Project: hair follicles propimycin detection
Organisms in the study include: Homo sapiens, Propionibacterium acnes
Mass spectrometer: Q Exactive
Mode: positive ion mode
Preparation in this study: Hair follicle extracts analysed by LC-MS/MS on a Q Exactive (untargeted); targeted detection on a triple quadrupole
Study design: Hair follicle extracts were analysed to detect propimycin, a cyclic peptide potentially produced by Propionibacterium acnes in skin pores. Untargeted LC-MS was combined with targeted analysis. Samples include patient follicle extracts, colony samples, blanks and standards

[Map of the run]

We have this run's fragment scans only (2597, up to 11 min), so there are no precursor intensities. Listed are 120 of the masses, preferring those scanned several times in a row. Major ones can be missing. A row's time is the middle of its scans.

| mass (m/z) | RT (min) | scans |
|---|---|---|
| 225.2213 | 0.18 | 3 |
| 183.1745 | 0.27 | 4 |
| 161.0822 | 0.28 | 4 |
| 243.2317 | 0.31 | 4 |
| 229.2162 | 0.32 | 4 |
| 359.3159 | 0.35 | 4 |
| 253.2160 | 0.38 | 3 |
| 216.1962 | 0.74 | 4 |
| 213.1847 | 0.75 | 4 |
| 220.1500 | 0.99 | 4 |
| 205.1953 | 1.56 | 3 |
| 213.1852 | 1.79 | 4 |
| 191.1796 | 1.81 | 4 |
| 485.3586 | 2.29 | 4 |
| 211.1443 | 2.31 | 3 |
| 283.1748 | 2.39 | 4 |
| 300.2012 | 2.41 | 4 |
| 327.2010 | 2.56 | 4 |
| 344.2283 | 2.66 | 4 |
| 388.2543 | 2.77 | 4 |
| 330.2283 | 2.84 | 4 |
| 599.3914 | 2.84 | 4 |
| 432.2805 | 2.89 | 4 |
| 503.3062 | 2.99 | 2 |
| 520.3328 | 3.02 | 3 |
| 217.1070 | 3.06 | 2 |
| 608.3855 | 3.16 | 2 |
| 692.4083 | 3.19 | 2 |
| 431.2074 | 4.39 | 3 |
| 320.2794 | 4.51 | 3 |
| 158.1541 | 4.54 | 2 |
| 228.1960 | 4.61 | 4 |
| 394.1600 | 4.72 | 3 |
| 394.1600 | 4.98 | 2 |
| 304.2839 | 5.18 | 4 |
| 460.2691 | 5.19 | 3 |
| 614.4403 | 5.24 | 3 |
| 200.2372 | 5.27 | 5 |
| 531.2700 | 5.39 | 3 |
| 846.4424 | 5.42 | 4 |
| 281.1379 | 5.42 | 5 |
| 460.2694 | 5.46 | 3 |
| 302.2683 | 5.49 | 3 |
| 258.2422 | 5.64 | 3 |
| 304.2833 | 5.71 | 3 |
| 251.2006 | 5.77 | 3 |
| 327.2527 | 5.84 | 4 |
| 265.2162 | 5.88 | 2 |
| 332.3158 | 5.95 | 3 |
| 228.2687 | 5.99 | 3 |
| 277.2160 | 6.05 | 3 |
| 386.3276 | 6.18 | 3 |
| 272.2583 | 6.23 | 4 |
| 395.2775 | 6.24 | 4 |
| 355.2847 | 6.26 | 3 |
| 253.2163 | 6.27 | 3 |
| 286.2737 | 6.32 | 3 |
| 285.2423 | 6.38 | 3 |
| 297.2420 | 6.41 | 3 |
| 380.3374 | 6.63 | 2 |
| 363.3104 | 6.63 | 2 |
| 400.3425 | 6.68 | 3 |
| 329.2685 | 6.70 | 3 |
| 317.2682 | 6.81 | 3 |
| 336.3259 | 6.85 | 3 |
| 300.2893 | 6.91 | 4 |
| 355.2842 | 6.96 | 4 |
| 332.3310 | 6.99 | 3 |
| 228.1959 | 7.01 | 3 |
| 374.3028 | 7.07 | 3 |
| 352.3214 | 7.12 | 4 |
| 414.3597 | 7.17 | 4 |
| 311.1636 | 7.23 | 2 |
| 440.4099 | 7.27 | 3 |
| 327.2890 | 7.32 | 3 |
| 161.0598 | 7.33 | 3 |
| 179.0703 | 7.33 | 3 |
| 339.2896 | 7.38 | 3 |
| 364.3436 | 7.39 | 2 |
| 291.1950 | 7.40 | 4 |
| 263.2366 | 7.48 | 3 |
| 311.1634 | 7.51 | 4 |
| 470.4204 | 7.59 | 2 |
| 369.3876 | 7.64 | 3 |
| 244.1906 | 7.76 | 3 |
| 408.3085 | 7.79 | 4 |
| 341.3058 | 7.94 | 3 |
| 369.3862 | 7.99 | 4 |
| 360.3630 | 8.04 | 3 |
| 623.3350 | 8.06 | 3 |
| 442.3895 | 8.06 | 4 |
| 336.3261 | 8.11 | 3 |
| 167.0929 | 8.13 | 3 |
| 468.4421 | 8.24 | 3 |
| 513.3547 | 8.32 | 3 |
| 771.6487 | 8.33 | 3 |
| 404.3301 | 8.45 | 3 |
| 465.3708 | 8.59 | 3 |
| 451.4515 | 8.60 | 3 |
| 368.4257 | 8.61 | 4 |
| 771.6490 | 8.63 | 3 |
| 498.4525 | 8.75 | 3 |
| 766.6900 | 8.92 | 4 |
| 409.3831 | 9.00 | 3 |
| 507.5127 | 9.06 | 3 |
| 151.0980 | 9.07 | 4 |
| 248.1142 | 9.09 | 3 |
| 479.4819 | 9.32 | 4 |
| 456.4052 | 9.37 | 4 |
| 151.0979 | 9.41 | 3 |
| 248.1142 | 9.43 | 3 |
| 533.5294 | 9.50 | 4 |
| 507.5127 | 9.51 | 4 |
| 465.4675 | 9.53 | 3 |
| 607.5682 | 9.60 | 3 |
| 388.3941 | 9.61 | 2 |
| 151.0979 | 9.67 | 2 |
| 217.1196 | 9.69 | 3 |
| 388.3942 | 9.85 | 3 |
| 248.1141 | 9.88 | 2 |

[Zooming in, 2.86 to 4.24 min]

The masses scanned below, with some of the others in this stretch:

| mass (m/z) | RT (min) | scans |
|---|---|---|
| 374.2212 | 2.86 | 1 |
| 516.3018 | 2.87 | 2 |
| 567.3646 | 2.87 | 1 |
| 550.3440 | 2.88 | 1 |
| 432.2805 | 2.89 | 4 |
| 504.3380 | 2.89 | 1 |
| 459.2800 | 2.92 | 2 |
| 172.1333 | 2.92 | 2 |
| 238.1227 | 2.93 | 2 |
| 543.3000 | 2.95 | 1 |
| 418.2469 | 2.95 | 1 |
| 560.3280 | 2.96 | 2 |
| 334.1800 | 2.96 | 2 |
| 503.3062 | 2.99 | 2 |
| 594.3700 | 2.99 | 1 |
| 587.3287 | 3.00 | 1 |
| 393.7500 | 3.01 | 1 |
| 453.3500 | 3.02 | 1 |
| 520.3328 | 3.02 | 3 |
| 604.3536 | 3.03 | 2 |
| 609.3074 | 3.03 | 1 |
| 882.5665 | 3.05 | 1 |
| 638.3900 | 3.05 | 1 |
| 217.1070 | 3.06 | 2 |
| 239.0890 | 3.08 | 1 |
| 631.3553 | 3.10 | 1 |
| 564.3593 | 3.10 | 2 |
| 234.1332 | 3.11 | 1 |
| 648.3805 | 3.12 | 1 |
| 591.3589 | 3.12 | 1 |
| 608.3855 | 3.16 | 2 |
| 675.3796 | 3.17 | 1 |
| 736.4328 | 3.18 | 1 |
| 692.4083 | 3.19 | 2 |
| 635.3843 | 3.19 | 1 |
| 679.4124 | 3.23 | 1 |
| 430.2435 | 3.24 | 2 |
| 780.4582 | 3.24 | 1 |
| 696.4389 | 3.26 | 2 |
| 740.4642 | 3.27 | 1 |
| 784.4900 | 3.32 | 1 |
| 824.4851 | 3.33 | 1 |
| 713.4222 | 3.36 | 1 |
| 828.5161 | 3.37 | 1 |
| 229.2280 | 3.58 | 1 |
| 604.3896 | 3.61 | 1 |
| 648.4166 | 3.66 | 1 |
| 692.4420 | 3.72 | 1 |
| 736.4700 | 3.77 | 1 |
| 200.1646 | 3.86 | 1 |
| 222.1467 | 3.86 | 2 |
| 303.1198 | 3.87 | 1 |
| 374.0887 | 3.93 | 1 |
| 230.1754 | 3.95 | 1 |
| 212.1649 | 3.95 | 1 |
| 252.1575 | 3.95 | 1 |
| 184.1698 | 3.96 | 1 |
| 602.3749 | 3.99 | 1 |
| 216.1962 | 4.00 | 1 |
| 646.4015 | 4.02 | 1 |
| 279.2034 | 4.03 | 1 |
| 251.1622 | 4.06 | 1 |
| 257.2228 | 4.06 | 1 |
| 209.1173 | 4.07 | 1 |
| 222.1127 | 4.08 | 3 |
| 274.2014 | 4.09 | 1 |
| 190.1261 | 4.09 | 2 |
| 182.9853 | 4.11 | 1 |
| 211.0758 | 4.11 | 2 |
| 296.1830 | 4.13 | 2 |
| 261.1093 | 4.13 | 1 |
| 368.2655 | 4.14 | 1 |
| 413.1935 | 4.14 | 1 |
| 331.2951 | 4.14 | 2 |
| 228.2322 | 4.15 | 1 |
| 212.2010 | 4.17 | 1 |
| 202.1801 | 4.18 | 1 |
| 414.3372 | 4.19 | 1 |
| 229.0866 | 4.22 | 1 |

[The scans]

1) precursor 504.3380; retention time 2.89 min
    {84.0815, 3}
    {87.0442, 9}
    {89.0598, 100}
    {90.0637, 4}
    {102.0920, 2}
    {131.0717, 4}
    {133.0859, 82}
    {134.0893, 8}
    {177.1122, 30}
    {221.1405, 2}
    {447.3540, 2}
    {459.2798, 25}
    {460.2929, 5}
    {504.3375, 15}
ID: Tentatively CCOCCOCCOCCOCCOCCOCCOCCOCCOCCOCCO (C22H46O11, [M+NH4]+). Confidence 0.63. Likely class: Organooxygen compounds.
Candidates for C22H46O11 [M+NH4]+, with the chance of each: CCOCCOCCOCCOCCOCCOCCOCCOCCOCCOCCO (63%) | OCCOCCOCCOCCOCCCCOCCOCCOCCOCCOCCO (3%) | other (34%)
Peaks: 504.3375 = C22H50NO11+ (precursor) | 459.2798 = C20H43O11+ (loss of C2H7N) | 177.1122 = C8H17O4+ | 133.0859 = C6H13O3+ | 89.0598 = C4H9O2+ | 87.0442 = C4H7O2+

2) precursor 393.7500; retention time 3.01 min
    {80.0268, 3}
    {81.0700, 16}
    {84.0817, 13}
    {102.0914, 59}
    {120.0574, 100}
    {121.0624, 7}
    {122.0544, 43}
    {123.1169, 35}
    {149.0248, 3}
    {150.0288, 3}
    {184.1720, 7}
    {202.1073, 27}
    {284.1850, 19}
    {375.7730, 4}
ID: By mass alone: 84.0817 C5H10N+, 81.0700 C6H9+. No confident formula. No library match.

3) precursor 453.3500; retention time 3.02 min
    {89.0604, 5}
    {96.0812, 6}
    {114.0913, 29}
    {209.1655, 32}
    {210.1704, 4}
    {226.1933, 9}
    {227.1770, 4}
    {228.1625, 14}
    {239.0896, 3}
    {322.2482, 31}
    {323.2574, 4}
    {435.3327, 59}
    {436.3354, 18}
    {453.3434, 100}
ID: By mass alone: 96.0812 C6H10N+, 89.0604 C4H9O2+. No confident formula. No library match.

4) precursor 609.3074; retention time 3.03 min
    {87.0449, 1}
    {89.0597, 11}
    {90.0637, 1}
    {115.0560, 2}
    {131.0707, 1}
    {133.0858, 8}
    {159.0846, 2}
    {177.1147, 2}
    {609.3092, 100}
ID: C26H50NaO14+; most likely C26H50O14 as [M+Na]+. No structure assigned. Another ion of the same compound would help confirm this. Confidence 0.74.
Peaks: 609.3092 = C26H50NaO14+ (precursor) | 133.0858 = C6H13O3+ | 131.0707 = C6H11O3+ | 89.0597 = C4H9O2+ | 87.0449 = C4H7O2+

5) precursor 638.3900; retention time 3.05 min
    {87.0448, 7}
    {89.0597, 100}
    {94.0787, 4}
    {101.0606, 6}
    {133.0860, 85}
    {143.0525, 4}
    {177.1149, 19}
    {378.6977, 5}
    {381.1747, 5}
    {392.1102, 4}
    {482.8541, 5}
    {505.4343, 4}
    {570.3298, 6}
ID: By mass alone: 101.0606 C5H9O2+, 89.0597 C4H9O2+, 87.0448 C4H7O2+. Ranked ion formulas (unconfirmed): C34H56NO10+, score 0.29. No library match.

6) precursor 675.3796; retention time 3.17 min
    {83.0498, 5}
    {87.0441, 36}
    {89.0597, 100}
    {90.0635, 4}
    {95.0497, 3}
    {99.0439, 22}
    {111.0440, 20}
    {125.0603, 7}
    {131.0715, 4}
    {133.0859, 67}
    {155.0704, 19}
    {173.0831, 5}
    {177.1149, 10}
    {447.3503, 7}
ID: C30H59O16+; most likely C30H58O16 as [M+H]+. No structure assigned. Confidence 0.71.
Candidates for C30H58O16 [M+H]+, with the chance of each: OCCOCCOCCOCCOCCOCCOC1COC2C(OCCOCCOCCOCCOCCOCCO)COC12 (in silico) (7%) | OCCOCCOCCOCCOCCOCCOCCOC1COC2C(OCCOCCOCCOCCOCCO)COC12 (in silico) (4%) | other (89%)
Peaks: 155.0704 = C8H11O3+ | 133.0859 = C6H13O3+ | 125.0603 = C7H9O2+ | 111.0440 = C6H7O2+ | 99.0439 = C5H7O2+ | 89.0597 = C4H9O2+ | 87.0441 = C4H7O2+ | 83.0498 = C5H7O+

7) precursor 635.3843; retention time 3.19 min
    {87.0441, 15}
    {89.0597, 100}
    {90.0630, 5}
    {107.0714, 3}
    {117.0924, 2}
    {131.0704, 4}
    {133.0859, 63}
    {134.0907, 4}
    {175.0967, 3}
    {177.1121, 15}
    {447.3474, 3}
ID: Likely HO-PEG14-OH, OCCOCCOCCOCCOCCOCCOCCOCCOCCOCCOCCOCCOCCOCCO (C28H58O15, [M+H]+). Confidence 0.83. Likely class: Organooxygen compounds.
Candidates for C28H58O15 [M+H]+, with the chance of each: HO-PEG14-OH, OCCOCCOCCOCCOCCOCCOCCOCCOCCOCCOCCOCCOCCOCCO (83%) | other (17%)
Peaks: 177.1121 = C8H17O4+ (piece *CCOCCOCCOCCO) | 133.0859 = C6H13O3+ (piece *CCOCCOCCO) | 89.0597 = C4H9O2+ (piece *CCOCCO) | 87.0441 = C4H7O2+

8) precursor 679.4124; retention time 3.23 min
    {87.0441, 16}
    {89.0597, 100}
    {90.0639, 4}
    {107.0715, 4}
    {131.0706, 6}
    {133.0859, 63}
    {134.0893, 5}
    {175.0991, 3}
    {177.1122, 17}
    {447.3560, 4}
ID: Likely HO-PEG15-OH, OCCOCCOCCOCCOCCOCCOCCOCCOCCOCCOCCOCCOCCOCCOCCO (C30H62O16, [M+H]+). Confidence 0.86. Likely class: Organooxygen compounds.
Candidates for C30H62O16 [M+H]+, with the chance of each: HO-PEG15-OH, OCCOCCOCCOCCOCCOCCOCCOCCOCCOCCOCCOCCOCCOCCOCCO (86%) | other (14%)
Peaks: 177.1122 = C8H17O4+ (piece *CCOCCOCCOCCO) | 133.0859 = C6H13O3+ (piece *CCOCCOCCO) | 131.0706 = C6H11O3+ | 89.0597 = C4H9O2+ (piece *CCOCCO) | 87.0441 = C4H7O2+

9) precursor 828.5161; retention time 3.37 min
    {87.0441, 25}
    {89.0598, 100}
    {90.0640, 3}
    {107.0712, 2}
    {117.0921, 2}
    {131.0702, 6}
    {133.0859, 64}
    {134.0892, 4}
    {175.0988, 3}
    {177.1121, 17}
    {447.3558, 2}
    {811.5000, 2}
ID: Likely OCCOCCOCCOCCOCCOCCOCCOCCOCCOCCOCCOCCOCCOCCOCCOCCOCCOCCO (C36H74O19, [M+NH4]+). Confidence 0.70. Likely class: Organooxygen compounds.
Candidates for C36H74O19 [M+NH4]+, with the chance of each: OCCOCCOCCOCCOCCOCCOCCOCCOCCOCCOCCOCCOCCOCCOCCOCCOCCOCCO (70%) | other (30%)
Peaks: 177.1121 = C8H17O4+ (piece *CCOCCOCCOCCO) | 133.0859 = C6H13O3+ (piece *CCOCCOCCO) | 131.0702 = C6H11O3+ | 89.0598 = C4H9O2+ (piece *CCOCCO) | 87.0441 = C4H7O2+

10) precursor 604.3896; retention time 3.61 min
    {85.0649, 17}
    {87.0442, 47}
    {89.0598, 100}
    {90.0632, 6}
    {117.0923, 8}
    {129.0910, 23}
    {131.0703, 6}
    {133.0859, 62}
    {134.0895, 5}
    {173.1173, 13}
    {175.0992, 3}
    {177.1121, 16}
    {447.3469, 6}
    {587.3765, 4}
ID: Tentatively C=CCOCCOCCOCCOCCOCCOCCOCCOCCOCCOCCOCCOCCO (C27H54O13, [M+NH4]+). Confidence 0.56. Likely class: Organooxygen compounds.
Candidates for C27H54O13 [M+NH4]+, with the chance of each: C=CCOCCOCCOCCOCCOCCOCCOCCOCCOCCOCCOCCOCCO (56%) | other (44%)
Peaks: 177.1121 = C8H17O4+ | 173.1173 = C9H17O3+ | 133.0859 = C6H13O3+ | 131.0703 = C6H11O3+ | 129.0910 = C7H13O2+ | 89.0598 = C4H9O2+ | 87.0442 = C4H7O2+ | 85.0649 = C5H9O+

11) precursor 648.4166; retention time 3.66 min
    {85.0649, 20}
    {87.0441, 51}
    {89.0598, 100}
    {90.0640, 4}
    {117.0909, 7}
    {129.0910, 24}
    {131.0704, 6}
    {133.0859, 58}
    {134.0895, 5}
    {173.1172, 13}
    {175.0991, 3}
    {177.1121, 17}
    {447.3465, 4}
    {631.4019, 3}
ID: Tentatively C=CCOCCOCCOCCOCCOCCOCCOCCOCCOCCOCCOCCOCCOCCO (C29H58O14, [M+NH4]+). Confidence 0.50. Likely class: Organooxygen compounds.
Candidates for C29H58O14 [M+NH4]+, with the chance of each: C=CCOCCOCCOCCOCCOCCOCCOCCOCCOCCOCCOCCOCCOCCO (50%) | C=C(C)OCCOCCOCCOCCOCCOCCOCCOCCOCCOCCOCCOCCOCCO (in silico) (3%) | other (47%)
Peaks: 177.1121 = C8H17O4+ | 173.1172 = C9H17O3+ | 133.0859 = C6H13O3+ | 131.0704 = C6H11O3+ | 129.0910 = C7H13O2+ | 117.0909 = C6H13O2+ | 89.0598 = C4H9O2+ | 87.0441 = C4H7O2+ | 85.0649 = C5H9O+

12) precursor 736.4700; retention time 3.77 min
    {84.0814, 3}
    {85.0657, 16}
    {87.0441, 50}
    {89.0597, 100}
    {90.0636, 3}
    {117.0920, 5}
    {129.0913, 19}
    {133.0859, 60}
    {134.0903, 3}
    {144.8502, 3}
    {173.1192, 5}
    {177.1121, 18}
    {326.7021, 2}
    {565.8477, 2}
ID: Tentative composition C33H70NO16+. Confidence 0.68.
Candidates for C33H66O16 [M+NH4]+, with the chance of each: C=CCOCCOCCOCCOCCOCCOCCOCCOCCOCCOCCOCCOCCOCCOCCOCCO (27%) | C=C(C)OCCOCCOCCOCCOCCOCCOCCOCCOCCOCCOCCOCCOCCOCCOCCO (in silico) (3%) | other (70%)
Peaks: 177.1121 = C8H17O4+ | 133.0859 = C6H13O3+ | 129.0913 = C7H13O2+ | 117.0920 = C6H13O2+ | 89.0597 = C4H9O2+ | 87.0441 = C4H7O2+ | 85.0657 = C5H9O+

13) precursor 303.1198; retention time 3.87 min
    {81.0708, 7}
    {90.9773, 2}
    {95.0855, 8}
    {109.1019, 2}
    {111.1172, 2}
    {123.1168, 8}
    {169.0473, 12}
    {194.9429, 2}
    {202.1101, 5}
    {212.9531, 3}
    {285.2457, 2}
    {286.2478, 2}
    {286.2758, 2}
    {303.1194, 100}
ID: By mass alone: 111.1172 C8H15+, 109.1019 C8H13+, 95.0855 C7H11+, 81.0708 C6H9+. No confident formula. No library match.

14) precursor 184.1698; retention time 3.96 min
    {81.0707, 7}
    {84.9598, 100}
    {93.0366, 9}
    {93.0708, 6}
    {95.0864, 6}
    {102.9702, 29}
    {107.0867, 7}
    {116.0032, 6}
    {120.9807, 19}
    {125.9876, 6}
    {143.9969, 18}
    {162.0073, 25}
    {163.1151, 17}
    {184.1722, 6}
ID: Tentative composition C11H22NO+. This spectrum alone may not be enough to confirm it. Much of the strong signal is not assigned to this ion.

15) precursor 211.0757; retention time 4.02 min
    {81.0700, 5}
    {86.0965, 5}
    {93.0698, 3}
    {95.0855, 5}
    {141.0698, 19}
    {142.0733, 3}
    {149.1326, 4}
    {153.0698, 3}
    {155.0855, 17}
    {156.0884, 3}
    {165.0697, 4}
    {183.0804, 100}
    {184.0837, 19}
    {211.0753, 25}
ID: Tentative composition C14H11O2+. Confidence 0.50.
Peaks: 211.0753 = C14H11O2+ (precursor) | 183.0804 = C13H11O+ (loss of CO) | 165.0697 = C13H9+ (loss of CH2O2) | 155.0855 = C12H11+ (loss of C2O2) | 141.0698 = C11H9+ (loss of C3H2O2)

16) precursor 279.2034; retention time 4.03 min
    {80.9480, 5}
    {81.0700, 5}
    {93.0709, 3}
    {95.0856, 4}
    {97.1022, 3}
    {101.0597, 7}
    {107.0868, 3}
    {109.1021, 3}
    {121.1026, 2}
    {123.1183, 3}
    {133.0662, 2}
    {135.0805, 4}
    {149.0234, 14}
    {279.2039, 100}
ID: Composition C14H28N2NaO2+; not identified further. Another ion of the same compound would help confirm this.

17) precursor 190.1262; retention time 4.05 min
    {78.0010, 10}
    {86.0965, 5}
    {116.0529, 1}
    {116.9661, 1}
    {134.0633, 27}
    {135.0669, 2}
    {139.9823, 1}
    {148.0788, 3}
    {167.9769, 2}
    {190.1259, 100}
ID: C9H20NOS+; most likely C9H19NOS as [M+H]+. No structure assigned. Confidence 0.83.
Peaks: 190.1259 = C9H20NOS+ (precursor) | 148.0788 = C6H14NOS+ (loss of C3H6) | 134.0633 = C5H12NOS+ (loss of C4H8) | 86.0965 = C5H12N+ (loss of C4H8OS) | 78.0010 = CH4NOS+ (loss of C8H16)

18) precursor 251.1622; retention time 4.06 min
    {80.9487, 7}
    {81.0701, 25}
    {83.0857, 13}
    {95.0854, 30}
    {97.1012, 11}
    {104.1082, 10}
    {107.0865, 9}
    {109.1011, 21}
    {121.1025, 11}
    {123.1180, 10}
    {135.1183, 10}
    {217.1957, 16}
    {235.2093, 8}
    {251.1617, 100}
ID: By mass alone: 109.1011 C8H13+, 97.1012 C7H13+, 95.0854 C7H11+, 83.0857 C6H11+, 81.0701 C6H9+. No confident formula. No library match.

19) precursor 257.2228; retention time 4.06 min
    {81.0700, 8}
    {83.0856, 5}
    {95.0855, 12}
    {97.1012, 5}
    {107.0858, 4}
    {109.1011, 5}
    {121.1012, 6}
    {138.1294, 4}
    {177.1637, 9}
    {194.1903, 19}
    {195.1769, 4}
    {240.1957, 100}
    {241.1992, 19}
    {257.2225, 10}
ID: C14H29N2O2+; most likely C14H28N2O2 as [M+H]+. No structure assigned. Confidence 0.79. Likely class: Fatty Acyls.
Candidates, with the chance of each: tetradecanediamide, NC(=O)CCCCCCCCCCCCC(N)=O as [M+H]+ (44%) | 13-cyanotridecanoic acid, N#CCCCCCCCCCCCCC(=O)O as [M+NH4]+ (7%) | other (49%)
Peaks: 257.2225 = C14H29N2O2+ (precursor) | 240.1957 = C14H26NO2+ (loss of NH3) | 194.1903 = C13H24N+ (loss of CH5NO2) | 177.1637 = C13H21+ | 109.1011 = C8H13+ (loss of C6H16N2O2) | 97.1012 = C7H13+ (loss of C7H16N2O2) | 95.0855 = C7H11+ (loss of C7H18N2O2) | 83.0856 = C6H11+ (loss of C8H18N2O2) | 81.0700 = C6H9+ (loss of C8H20N2O2)

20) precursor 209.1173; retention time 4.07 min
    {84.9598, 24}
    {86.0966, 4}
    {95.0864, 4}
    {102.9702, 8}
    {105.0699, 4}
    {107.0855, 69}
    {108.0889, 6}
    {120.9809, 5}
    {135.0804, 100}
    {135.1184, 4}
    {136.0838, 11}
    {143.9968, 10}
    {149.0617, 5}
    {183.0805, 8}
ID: Composition C12H17O3+; not identified further. Confidence 0.99.
Peaks: 135.0804 = C9H11O+ (loss of C3H6O2) | 107.0855 = C8H11+ (loss of C4H6O3)

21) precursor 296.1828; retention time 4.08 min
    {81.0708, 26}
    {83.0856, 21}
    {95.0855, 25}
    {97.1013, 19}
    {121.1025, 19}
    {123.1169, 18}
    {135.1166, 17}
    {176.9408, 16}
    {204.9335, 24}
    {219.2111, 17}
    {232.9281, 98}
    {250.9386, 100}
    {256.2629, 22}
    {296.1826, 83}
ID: By mass alone: 97.1013 C7H13+, 95.0855 C7H11+, 83.0856 C6H11+, 81.0708 C6H9+. No confident formula. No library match.

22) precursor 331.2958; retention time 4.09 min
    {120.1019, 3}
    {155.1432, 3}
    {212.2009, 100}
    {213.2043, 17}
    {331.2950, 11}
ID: Tentatively CCCCCCCCCC(=O)NCCC[N+](C)(C)CC(O)CO (C18H39N2O3, [M]+). Confidence 0.51. Likely class: Fatty Acyls.
Candidates for C18H39N2O3 [M]+, with the chance of each: CCCCCCCCCC(=O)NCCC[N+](C)(C)CC(O)CO (51%) | other (49%)
Peaks: 331.2950 = C18H39N2O3+ (precursor) | 212.2009 = C13H26NO+ (loss of C5H13NO2)

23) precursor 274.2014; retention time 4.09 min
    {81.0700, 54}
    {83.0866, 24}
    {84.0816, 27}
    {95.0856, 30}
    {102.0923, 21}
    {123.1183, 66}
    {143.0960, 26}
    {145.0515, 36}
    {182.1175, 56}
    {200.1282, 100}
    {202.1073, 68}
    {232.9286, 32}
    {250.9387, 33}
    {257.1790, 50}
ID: By mass alone: 102.0923 C5H12NO+, 95.0856 C7H11+, 84.0816 C5H10N+, 81.0700 C6H9+. No confident formula. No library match.

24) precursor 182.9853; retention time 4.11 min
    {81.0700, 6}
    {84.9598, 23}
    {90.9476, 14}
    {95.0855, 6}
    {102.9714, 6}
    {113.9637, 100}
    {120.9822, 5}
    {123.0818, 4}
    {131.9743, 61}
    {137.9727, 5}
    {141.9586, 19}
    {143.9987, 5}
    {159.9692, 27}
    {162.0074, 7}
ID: Likely inorganic or metal-containing ion. Confidence 0.80.

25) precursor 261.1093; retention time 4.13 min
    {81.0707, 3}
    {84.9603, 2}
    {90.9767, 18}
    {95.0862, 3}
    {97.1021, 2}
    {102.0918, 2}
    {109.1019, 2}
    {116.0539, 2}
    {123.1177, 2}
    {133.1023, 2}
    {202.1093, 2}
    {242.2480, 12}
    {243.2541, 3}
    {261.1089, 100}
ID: Composition C13H18NaO4+; not identified further. Another ion of the same compound would help confirm this.

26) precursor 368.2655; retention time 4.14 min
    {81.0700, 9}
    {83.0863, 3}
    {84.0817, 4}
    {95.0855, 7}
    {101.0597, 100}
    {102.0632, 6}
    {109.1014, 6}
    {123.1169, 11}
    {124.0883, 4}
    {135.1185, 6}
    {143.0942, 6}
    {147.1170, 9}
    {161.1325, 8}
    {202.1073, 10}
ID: By mass alone: 161.1325 C12H17+, 147.1170 C11H15+, 109.1014 C8H13+, 95.0855 C7H11+, 81.0700 C6H9+. Ranked ion formulas (unconfirmed): C17H38NO7+, score 0.14. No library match.

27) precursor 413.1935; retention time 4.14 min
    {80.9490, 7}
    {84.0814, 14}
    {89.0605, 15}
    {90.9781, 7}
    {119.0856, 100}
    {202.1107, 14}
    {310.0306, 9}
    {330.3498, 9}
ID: By mass alone: 119.0856 C9H11+, 89.0605 C4H9O2+, 84.0814 C5H10N+. No confident formula. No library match.

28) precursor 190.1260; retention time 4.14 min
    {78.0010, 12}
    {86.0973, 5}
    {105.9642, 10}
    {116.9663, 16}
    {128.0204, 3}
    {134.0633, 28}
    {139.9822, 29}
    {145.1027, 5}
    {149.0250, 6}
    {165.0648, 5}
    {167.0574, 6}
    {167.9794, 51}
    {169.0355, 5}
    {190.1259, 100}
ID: Tentative composition C9H20NOS+.

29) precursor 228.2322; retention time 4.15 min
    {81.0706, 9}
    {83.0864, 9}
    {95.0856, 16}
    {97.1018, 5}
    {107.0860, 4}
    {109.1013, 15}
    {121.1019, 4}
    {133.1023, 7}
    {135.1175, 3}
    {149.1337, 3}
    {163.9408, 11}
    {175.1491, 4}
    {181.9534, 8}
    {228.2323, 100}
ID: Composition C14H30NO+; not identified further. Confidence 1.00.
Peaks: 228.2323 = C14H30NO+ (precursor) | 109.1013 = C8H13+ | 107.0860 = C8H11+ | 97.1018 = C7H13+ (loss of C7H17NO) | 95.0856 = C7H11+ | 83.0864 = C6H11+ (loss of C8H19NO) | 81.0706 = C6H9+

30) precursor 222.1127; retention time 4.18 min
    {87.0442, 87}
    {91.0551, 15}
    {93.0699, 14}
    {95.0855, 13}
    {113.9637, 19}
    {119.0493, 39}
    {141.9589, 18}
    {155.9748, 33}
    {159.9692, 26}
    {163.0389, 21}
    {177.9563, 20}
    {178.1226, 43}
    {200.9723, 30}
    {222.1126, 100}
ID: C12H16NO3+; most likely C12H15NO3 as [M+H]+. No structure assigned. This scan alone may not settle the call. Confidence 0.83.
Peaks: 222.1126 = C12H16NO3+ (precursor) | 178.1226 = C11H16NO+ (loss of CO2) | 163.0389 = C9H7O3+ (loss of C3H9N) | 119.0493 = C8H7O+ (loss of C4H9NO2) | 95.0855 = C7H11+ (loss of C5H5NO3) | 93.0699 = C7H9+ (loss of C5H7NO3) | 91.0551 = C7H7+ (loss of C5H9NO3) | 87.0442 = C4H7O2+ (loss of C8H9NO)

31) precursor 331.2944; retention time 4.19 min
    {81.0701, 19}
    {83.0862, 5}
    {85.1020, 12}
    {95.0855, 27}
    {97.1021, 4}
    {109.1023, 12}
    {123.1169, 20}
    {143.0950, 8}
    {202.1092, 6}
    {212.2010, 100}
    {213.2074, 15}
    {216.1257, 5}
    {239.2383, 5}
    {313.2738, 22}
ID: C18H39N2O3+; most likely C18H39N2O3 as [M]+. No structure assigned. This scan alone may not settle the call. Confidence 0.75.
Candidates for C18H39N2O3 [M]+, with the chance of each: CCCCCCCCCC(=O)NCCC[N+](C)(C)CC(O)CO (41%) | other (59%)
Peaks: 239.2383 = C16H31O+ (loss of C2H8N2O2) | 212.2010 = C13H26NO+ (loss of C5H13NO2) | 97.1021 = C7H13+ | 95.0855 = C7H11+ | 85.1020 = C6H13+ | 83.0862 = C6H11+ | 81.0701 = C6H9+

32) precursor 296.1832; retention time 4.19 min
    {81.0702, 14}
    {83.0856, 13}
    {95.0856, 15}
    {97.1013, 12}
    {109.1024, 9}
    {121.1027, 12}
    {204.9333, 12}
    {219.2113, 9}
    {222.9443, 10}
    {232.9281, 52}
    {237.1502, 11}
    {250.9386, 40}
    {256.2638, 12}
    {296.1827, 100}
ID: Tentative composition C14H27NNaO4+. Another ion of the same compound would help confirm this.

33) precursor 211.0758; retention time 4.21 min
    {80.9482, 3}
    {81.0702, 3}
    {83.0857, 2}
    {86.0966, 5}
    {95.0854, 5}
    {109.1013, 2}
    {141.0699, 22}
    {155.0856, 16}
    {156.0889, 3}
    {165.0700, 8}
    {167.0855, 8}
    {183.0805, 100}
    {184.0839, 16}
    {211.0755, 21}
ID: Tentative composition C14H11O2+. Confidence 0.50.
Peaks: 211.0755 = C14H11O2+ (precursor) | 183.0805 = C13H11O+ (loss of CO) | 167.0855 = C13H11+ (loss of CO2) | 165.0700 = C13H9+ (loss of CH2O2) | 155.0856 = C12H11+ (loss of C2O2) | 141.0699 = C11H9+ (loss of C3H2O2)

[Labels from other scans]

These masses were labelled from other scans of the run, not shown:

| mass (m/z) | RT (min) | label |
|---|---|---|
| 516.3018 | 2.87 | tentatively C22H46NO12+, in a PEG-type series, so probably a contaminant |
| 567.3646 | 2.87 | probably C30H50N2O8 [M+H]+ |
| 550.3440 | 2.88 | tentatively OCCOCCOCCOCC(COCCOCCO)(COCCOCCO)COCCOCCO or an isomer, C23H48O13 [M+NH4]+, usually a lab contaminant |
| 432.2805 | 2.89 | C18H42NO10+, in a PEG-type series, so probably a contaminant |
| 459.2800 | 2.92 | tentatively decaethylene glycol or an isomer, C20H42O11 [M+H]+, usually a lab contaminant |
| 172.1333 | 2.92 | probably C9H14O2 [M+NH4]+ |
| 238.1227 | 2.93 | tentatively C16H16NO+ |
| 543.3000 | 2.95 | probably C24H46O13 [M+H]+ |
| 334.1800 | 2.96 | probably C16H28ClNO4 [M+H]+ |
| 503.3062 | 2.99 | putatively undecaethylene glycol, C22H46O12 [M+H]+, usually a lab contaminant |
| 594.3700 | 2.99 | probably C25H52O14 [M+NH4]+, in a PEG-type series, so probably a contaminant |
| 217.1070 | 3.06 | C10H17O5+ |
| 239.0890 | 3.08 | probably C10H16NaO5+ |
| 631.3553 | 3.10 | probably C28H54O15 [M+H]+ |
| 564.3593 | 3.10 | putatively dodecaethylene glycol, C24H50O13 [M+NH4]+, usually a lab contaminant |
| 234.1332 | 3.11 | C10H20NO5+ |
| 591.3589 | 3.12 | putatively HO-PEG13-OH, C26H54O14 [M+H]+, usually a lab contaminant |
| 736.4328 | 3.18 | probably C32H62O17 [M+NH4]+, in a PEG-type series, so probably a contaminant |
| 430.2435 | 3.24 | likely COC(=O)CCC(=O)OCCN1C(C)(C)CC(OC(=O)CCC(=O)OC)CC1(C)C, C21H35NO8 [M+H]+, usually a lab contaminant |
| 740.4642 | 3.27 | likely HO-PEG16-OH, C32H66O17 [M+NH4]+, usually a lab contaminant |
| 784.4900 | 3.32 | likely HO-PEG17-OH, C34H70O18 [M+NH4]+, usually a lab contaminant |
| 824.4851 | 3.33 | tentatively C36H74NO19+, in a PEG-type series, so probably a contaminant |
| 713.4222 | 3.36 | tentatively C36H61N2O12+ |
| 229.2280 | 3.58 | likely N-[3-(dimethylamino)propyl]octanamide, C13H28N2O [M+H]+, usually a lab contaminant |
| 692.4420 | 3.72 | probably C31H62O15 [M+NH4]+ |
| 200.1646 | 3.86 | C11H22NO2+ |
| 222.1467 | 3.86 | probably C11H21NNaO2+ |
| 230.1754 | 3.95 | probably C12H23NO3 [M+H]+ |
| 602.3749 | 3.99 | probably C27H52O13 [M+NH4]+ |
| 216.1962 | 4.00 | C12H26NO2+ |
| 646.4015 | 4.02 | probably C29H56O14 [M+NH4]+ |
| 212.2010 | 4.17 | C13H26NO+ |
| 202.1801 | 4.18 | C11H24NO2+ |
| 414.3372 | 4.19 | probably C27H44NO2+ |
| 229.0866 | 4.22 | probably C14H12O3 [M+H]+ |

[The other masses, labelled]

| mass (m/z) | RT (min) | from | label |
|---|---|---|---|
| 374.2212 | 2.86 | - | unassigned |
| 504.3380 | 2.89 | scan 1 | tentatively CCOCCOCCOCCOCCOCCOCCOCCOCCOCCOCCO, C22H46O11 [M+NH4]+, usually a lab contaminant |
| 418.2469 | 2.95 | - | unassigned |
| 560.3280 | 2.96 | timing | probably [M+NH4]+ of the molecule that gives 543.3000 (C24H46O13) |
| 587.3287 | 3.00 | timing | probably [M+H]+ of the molecule that gives 609.3074 (C26H50O14) |
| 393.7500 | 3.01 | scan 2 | unassigned |
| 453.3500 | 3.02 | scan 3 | unassigned |
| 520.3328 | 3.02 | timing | probably [M+NH4]+ of the molecule that gives 503.3062 (putatively undecaethylene glycol), usually a lab contaminant |
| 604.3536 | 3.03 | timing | probably [M+NH4]+ of the molecule that gives 609.3074 (C26H50O14) |
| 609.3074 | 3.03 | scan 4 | probably C26H50O14 [M+Na]+ |
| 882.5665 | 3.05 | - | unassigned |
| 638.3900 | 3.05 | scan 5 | unassigned |
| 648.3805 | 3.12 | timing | probably [M+NH4]+ of the molecule that gives 631.3553 (C28H54O15) |
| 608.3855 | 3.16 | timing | probably [M+NH4]+ of the molecule that gives 591.3589 (putatively HO-PEG13-OH), usually a lab contaminant |
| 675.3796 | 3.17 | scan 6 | probably C30H58O16 [M+H]+ |
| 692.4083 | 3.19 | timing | probably [M+NH4]+ of the molecule that gives 675.3796 (C30H58O16) |
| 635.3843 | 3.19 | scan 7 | likely HO-PEG14-OH, C28H58O15 [M+H]+, usually a lab contaminant |
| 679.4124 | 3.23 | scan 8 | likely HO-PEG15-OH, C30H62O16 [M+H]+, usually a lab contaminant |
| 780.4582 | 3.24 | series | probably an ethoxylated polymer, in a series 44.026 Da apart in neutral mass |
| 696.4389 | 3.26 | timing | probably [M+NH4]+ of the molecule that gives 679.4124 (likely HO-PEG15-OH), usually a lab contaminant |
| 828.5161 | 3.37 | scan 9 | likely OCCOCCOCCOCCOCCOCCOCCOCCOCCOCCOCCOCCOCCOCCOCCOCCOCCOCCO, C36H74O19 [M+NH4]+, usually a lab contaminant |
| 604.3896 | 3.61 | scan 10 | tentatively C=CCOCCOCCOCCOCCOCCOCCOCCOCCOCCOCCOCCOCCO, C27H54O13 [M+NH4]+, usually a lab contaminant |
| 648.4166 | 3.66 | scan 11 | tentatively C=CCOCCOCCOCCOCCOCCOCCOCCOCCOCCOCCOCCOCCOCCO, C29H58O14 [M+NH4]+, usually a lab contaminant |
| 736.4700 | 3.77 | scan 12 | tentatively C33H70NO16+ |
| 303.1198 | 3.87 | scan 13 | unassigned |
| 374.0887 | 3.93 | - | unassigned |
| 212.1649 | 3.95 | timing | probably [M+H-H2O]+ of the molecule that gives 230.1754 (C12H23NO3) |
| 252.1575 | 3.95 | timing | probably [M+Na]+ of the molecule that gives 230.1754 (C12H23NO3) |
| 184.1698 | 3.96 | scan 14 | tentatively C11H22NO+ (the spectrum may be mixed) |
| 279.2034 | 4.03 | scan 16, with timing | probably [M+Na]+ of the molecule that gives 257.2228 (C14H28N2O2) |
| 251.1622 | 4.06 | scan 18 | unassigned |
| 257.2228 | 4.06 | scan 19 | probably C14H28N2O2 [M+H]+ |
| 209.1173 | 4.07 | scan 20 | C12H17O3+ |
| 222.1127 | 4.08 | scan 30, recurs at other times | probably C12H15NO3 [M+H]+ (perhaps background, or a peak's tail) |
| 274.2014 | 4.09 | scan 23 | unassigned |
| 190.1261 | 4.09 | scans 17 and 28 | probably C9H19NOS [M+H]+ |
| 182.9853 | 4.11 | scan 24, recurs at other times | probably an inorganic or metal-containing ion (perhaps background, or a peak's tail) |
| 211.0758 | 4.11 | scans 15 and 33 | tentatively C14H11O2+ |
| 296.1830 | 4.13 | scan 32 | tentatively C14H27NNaO4+ |
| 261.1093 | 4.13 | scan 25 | probably C13H18NaO4+ |
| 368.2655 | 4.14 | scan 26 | unassigned |
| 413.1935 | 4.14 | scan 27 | unassigned |
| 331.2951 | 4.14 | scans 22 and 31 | tentatively CCCCCCCCCC(=O)NCCC[N+](C)(C)CC(O)CO, C18H39N2O3 [M]+, usually a lab contaminant |
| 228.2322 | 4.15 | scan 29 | C14H30NO+ |

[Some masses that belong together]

- At 2.95 min, 2 masses probably come from one molecule, C24H46O13: 543.3000 [M+H]+ and 560.3280 [M+NH4]+.
- At 2.99 min, 2 masses probably come from one molecule, putatively undecaethylene glycol (C22H46O12), usually a lab contaminant: 503.3062 [M+H]+ and 520.3328 [M+NH4]+.
- At 3.03 min, 3 masses probably come from one molecule, C26H50O14: 609.3074 [M+Na]+, 587.3287 [M+H]+ and 604.3536 [M+NH4]+.
- At 3.10 min, 2 masses probably come from one molecule, C28H54O15: 631.3553 [M+H]+ and 648.3805 [M+NH4]+.
- At 3.12 min, 2 masses probably come from one molecule, putatively HO-PEG13-OH (C26H54O14), usually a lab contaminant: 591.3589 [M+H]+ and 608.3855 [M+NH4]+.
- At 3.17 min, 2 masses probably come from one molecule, C30H58O16: 675.3796 [M+H]+ and 692.4083 [M+NH4]+.
- At 3.23 min, 2 masses probably come from one molecule, likely HO-PEG15-OH (C30H62O16), usually a lab contaminant: 679.4124 [M+H]+ and 696.4389 [M+NH4]+.
- At 3.95 min, 3 masses probably come from one molecule, C12H23NO3: 230.1754 [M+H]+, 252.1575 [M+Na]+ and 212.1649 [M+H-H2O]+.
- At 4.06 min, 2 masses probably come from one molecule, C14H28N2O2: 257.2228 [M+H]+ and 279.2034 [M+Na]+.